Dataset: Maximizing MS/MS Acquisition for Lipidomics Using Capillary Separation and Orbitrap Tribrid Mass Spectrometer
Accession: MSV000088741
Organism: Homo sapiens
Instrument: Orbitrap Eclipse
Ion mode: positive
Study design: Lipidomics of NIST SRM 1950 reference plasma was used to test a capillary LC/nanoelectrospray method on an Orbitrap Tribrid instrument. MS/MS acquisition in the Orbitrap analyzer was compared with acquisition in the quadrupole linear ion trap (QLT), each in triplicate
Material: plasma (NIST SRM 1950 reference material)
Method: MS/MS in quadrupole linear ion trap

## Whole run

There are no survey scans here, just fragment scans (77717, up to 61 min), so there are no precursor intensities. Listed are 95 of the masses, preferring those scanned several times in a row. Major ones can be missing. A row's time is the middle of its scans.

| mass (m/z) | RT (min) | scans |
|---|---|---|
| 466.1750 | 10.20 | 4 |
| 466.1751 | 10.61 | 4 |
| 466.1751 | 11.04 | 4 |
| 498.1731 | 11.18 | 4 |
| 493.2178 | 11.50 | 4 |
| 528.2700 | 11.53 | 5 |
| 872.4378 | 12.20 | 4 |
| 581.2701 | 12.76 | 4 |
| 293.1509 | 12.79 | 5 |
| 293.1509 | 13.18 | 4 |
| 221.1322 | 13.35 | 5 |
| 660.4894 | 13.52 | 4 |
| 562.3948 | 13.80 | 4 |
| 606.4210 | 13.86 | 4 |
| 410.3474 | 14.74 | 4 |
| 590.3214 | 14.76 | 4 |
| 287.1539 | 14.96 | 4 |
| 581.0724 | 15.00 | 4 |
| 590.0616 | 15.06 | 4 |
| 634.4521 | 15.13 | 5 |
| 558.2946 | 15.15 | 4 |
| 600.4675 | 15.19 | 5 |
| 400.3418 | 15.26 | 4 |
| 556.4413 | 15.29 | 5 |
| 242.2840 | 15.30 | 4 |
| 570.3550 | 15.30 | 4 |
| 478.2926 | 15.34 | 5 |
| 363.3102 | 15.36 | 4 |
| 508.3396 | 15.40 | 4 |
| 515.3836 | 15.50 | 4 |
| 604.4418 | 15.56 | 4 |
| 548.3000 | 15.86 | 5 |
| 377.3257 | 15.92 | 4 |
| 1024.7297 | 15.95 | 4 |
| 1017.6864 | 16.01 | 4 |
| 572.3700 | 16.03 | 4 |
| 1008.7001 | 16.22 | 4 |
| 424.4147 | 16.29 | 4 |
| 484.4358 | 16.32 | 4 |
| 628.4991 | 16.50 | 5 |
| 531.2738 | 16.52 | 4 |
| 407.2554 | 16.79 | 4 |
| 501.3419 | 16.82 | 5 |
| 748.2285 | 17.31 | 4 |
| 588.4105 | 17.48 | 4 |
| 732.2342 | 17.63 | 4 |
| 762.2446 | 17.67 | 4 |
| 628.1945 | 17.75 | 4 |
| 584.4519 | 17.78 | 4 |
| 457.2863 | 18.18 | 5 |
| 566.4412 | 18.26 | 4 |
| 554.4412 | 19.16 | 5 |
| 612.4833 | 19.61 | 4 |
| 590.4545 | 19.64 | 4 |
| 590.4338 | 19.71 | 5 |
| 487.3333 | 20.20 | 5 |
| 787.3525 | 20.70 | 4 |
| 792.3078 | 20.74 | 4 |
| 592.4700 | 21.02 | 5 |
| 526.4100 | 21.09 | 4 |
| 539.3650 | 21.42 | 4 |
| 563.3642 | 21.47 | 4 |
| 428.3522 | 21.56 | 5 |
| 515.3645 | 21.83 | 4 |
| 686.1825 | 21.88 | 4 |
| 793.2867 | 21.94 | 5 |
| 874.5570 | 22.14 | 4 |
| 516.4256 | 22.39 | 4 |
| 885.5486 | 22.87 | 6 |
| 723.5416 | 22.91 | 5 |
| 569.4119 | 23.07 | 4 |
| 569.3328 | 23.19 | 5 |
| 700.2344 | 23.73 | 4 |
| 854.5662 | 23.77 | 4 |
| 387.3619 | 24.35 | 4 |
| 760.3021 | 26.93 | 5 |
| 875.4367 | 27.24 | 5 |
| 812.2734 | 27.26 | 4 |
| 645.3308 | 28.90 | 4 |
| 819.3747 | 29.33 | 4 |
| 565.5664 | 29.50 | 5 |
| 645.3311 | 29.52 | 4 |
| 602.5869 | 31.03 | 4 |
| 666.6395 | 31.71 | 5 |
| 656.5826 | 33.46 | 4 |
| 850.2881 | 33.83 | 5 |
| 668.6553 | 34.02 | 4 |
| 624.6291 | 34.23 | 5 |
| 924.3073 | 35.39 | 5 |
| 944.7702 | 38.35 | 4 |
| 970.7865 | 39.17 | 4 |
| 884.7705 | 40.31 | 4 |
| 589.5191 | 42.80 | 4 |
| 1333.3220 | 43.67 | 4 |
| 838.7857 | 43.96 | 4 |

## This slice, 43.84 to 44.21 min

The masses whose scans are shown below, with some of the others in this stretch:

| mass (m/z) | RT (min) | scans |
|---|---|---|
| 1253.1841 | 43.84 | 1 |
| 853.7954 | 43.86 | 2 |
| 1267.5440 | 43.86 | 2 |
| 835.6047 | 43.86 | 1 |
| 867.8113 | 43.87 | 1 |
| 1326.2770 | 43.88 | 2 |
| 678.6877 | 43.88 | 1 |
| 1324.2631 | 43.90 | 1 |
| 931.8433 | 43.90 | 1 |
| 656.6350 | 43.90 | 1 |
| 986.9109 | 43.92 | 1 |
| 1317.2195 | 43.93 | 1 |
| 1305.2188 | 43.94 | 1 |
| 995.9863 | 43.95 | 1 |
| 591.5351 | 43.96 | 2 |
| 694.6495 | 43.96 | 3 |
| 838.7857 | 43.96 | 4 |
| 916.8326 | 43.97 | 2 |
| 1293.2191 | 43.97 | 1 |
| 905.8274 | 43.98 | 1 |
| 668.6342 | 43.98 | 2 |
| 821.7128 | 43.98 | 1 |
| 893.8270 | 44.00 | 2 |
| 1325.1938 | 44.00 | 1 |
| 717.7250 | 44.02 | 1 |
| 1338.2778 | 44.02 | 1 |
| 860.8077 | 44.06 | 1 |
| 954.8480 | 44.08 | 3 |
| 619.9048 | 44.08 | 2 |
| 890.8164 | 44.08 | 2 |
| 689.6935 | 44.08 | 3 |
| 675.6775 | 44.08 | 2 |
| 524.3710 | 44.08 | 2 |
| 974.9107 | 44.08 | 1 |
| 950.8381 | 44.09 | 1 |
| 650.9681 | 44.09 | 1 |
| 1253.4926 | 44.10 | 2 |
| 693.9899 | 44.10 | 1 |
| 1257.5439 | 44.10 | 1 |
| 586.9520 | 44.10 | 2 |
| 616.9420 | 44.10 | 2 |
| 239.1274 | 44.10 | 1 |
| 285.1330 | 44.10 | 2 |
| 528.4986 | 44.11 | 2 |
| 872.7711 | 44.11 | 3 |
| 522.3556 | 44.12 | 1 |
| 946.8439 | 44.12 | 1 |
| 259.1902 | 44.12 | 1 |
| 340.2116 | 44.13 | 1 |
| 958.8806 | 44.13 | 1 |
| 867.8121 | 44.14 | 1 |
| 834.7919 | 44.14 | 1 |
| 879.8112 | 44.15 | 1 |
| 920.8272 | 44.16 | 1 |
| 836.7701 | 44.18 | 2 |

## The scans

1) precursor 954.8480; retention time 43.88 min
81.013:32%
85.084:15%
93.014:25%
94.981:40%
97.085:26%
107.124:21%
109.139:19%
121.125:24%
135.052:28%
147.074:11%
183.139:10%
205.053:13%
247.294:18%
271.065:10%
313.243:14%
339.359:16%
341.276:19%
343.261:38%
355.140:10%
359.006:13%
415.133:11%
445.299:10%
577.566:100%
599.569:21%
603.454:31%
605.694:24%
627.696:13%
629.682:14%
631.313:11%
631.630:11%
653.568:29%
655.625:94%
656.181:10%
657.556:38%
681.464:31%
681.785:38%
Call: Composition C61H112NO6+; not identified further.

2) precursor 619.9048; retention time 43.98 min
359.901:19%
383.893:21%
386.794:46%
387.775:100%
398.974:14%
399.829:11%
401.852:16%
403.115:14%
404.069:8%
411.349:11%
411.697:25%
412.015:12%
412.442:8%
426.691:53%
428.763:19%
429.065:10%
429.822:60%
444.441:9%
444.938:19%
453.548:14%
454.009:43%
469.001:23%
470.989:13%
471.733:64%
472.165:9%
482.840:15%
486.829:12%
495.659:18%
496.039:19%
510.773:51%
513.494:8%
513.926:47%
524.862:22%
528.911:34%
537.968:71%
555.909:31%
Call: Likely inorganic or metal-containing ion.

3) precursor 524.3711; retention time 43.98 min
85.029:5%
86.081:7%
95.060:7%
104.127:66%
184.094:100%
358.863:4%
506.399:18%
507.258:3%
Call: Best ion formula, uncertain: C26H55NO7P+. This scan alone may not settle the call.

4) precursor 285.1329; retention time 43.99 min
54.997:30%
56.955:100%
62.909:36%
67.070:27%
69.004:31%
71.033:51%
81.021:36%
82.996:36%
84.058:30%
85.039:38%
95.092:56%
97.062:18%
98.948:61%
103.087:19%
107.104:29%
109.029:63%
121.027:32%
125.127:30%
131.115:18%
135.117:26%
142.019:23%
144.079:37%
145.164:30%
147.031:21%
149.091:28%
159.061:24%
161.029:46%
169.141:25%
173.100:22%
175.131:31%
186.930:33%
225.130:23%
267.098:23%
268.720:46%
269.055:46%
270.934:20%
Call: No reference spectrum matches. No confident formula.

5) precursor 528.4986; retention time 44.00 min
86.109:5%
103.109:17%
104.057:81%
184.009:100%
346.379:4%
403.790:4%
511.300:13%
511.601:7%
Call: Best ion formula, uncertain: C32H66NO4+. Much of the strong signal is not assigned to this ion.

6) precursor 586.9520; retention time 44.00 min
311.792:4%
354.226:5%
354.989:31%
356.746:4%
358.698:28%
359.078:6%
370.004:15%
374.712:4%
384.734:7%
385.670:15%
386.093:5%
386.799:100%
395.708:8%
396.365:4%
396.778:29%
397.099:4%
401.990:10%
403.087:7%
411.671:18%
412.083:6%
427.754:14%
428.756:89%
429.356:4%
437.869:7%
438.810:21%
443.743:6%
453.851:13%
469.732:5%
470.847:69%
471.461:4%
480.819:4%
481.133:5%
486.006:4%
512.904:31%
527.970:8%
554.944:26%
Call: Likely inorganic or metal-containing ion.

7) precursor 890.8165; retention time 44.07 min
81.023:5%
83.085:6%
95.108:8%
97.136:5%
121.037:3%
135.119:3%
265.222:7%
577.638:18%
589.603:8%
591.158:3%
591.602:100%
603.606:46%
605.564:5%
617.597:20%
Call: Best ion formula, uncertain: C56H108NO6+.

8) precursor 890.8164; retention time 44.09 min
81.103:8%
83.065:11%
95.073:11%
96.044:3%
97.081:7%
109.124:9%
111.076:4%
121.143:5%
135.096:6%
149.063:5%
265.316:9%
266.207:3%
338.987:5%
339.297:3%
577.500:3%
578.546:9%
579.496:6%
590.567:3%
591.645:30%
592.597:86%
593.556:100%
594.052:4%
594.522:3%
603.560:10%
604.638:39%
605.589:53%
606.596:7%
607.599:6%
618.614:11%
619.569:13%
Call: Best ion formula, uncertain: C56H108NO6+.

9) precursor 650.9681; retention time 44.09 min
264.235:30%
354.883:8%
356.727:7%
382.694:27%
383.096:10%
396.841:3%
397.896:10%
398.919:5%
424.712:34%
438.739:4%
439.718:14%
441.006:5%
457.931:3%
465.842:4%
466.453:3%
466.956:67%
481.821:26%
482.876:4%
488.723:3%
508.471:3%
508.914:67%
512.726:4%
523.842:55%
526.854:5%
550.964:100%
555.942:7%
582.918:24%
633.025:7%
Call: Likely inorganic or metal-containing ion.

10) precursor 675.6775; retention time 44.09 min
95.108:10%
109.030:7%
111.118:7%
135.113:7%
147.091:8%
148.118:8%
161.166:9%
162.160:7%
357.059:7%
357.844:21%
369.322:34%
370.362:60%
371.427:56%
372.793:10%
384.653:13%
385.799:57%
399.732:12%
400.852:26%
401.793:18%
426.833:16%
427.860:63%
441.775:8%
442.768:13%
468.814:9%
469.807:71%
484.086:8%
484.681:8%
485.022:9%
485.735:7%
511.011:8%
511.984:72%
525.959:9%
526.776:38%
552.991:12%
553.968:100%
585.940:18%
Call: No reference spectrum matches. No confident formula.

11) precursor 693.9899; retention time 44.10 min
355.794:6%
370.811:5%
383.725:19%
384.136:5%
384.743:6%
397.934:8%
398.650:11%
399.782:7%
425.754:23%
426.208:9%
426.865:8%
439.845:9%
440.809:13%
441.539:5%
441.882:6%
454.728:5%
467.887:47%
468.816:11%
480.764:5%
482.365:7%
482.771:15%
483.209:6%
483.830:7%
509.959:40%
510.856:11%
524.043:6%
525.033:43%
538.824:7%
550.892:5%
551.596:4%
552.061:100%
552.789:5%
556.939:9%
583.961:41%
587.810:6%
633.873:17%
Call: Likely inorganic or metal-containing ion.

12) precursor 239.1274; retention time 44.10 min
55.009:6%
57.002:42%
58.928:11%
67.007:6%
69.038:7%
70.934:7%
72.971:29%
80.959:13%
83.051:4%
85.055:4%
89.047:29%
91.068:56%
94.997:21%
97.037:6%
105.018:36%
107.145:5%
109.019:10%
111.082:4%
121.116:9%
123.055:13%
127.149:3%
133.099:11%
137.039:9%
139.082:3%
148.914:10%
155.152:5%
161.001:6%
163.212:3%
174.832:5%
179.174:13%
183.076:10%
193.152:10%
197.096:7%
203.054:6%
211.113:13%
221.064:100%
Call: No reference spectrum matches. No confident formula.

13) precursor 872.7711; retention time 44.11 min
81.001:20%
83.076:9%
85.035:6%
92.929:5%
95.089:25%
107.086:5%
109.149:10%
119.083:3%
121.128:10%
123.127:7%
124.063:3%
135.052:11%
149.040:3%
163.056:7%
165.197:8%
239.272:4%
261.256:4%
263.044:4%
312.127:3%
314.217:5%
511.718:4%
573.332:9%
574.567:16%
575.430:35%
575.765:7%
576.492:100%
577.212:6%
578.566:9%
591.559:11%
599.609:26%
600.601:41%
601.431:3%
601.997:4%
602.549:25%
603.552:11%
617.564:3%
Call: Best ion formula, uncertain: C55H102NO6+.

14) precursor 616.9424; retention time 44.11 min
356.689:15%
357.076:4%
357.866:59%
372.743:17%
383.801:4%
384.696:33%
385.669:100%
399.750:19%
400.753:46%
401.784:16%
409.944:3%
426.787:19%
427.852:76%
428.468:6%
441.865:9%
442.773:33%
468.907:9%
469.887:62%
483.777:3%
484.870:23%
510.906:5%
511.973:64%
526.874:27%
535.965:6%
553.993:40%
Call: Likely inorganic or metal-containing ion.

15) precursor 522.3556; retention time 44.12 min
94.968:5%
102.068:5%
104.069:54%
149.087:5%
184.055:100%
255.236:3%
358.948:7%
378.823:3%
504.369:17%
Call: Best ion formula, uncertain: C26H53NO7P+. This scan alone may not settle the call.

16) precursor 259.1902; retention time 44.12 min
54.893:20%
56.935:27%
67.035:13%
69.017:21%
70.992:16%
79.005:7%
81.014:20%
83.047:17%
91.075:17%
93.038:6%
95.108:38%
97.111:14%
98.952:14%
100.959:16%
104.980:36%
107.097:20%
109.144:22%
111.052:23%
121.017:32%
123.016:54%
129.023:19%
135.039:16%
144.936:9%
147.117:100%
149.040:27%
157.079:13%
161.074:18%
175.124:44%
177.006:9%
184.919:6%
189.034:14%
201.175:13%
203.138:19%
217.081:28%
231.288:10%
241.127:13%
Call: Best ion formula, uncertain: C14H27O4+. Much of the strong signal is not assigned to this ion.

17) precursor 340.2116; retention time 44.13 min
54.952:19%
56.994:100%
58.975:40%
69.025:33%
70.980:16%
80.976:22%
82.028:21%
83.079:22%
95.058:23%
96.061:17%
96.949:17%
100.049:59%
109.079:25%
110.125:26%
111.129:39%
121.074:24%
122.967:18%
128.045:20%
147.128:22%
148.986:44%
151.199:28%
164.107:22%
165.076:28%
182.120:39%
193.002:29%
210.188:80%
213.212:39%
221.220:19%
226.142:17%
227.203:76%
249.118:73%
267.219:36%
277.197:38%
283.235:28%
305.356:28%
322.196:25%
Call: Best ion formula, uncertain: C18H30NO5+.

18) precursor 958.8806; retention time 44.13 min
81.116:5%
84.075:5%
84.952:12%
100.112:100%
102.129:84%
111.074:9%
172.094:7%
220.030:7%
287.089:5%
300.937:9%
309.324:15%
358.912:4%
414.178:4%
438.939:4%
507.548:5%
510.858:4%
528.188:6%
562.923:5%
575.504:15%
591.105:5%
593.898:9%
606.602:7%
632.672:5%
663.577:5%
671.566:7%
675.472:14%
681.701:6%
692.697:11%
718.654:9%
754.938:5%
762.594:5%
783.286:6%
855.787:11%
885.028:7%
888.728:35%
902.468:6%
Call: Best ion formula, uncertain: C61H116NO6+.

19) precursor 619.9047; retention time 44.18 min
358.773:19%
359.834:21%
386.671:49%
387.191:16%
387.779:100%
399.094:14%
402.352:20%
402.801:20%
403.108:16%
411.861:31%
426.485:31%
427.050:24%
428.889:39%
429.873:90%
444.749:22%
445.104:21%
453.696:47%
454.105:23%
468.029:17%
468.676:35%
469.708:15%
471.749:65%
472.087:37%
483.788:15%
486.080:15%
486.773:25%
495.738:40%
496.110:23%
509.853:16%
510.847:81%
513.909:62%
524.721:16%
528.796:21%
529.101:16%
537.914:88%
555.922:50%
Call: Likely inorganic or metal-containing ion.

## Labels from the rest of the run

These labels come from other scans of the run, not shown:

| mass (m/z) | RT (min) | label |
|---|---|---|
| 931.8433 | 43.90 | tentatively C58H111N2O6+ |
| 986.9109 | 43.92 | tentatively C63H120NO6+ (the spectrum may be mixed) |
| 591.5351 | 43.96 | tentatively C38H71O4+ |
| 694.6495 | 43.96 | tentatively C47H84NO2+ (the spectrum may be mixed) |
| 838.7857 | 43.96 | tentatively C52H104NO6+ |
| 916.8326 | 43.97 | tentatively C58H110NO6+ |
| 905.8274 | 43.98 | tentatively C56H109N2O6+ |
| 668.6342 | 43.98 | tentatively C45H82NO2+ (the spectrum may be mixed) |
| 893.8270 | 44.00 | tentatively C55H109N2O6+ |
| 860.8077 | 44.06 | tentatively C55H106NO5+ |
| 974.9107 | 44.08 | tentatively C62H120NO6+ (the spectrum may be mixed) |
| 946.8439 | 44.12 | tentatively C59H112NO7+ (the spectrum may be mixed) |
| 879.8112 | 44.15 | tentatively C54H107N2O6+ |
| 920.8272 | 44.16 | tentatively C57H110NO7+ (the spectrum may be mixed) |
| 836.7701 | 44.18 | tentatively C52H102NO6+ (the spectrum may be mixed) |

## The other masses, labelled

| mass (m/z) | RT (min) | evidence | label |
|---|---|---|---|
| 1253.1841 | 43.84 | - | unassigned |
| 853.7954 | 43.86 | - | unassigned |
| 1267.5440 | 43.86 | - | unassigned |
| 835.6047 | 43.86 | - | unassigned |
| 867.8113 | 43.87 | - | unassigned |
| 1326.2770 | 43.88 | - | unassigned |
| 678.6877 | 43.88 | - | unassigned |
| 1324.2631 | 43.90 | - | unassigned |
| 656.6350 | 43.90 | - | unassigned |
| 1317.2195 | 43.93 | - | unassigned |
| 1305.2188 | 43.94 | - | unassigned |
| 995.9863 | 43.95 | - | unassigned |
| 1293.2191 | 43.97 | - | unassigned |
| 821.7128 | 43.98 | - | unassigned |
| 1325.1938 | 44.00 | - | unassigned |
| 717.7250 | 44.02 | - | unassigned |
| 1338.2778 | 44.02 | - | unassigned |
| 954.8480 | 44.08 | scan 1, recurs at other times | probably C61H112NO6+ (perhaps background, or a peak's tail) |
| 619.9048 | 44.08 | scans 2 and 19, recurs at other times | probably an inorganic or metal-containing ion (perhaps background, or a peak's tail) |
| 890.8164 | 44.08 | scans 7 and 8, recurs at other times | tentatively C56H108NO6+ (perhaps background, or a peak's tail) |
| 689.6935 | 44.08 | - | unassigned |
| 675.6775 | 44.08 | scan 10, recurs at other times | unassigned (perhaps background, or a peak's tail) |
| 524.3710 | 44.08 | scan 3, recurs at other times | tentatively C26H55NO7P+ (perhaps background, or a peak's tail) |
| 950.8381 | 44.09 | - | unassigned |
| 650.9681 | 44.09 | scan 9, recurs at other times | probably an inorganic or metal-containing ion (perhaps background, or a peak's tail) |
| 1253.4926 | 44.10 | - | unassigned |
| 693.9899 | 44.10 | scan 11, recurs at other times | probably an inorganic or metal-containing ion (perhaps background, or a peak's tail) |
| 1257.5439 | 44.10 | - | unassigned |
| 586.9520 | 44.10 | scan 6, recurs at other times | probably an inorganic or metal-containing ion (perhaps background, or a peak's tail) |
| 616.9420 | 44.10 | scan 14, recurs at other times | probably an inorganic or metal-containing ion (perhaps background, or a peak's tail) |
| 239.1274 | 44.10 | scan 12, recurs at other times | unassigned (perhaps background, or a peak's tail) |
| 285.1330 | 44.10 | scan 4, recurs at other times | unassigned (perhaps background, or a peak's tail) |
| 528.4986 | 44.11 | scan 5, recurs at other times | tentatively C32H66NO4+ (the spectrum may be mixed) (perhaps background, or a peak's tail) |
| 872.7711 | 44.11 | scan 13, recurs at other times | tentatively C55H102NO6+ (perhaps background, or a peak's tail) |
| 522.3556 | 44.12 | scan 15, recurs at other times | tentatively C26H53NO7P+ (perhaps background, or a peak's tail) |
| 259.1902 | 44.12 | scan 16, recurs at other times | tentatively C14H27O4+ (the spectrum may be mixed) (perhaps background, or a peak's tail) |
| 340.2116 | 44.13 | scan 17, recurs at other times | tentatively C18H30NO5+ (perhaps background, or a peak's tail) |
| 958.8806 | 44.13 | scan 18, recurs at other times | tentatively C61H116NO6+ (perhaps background, or a peak's tail) |
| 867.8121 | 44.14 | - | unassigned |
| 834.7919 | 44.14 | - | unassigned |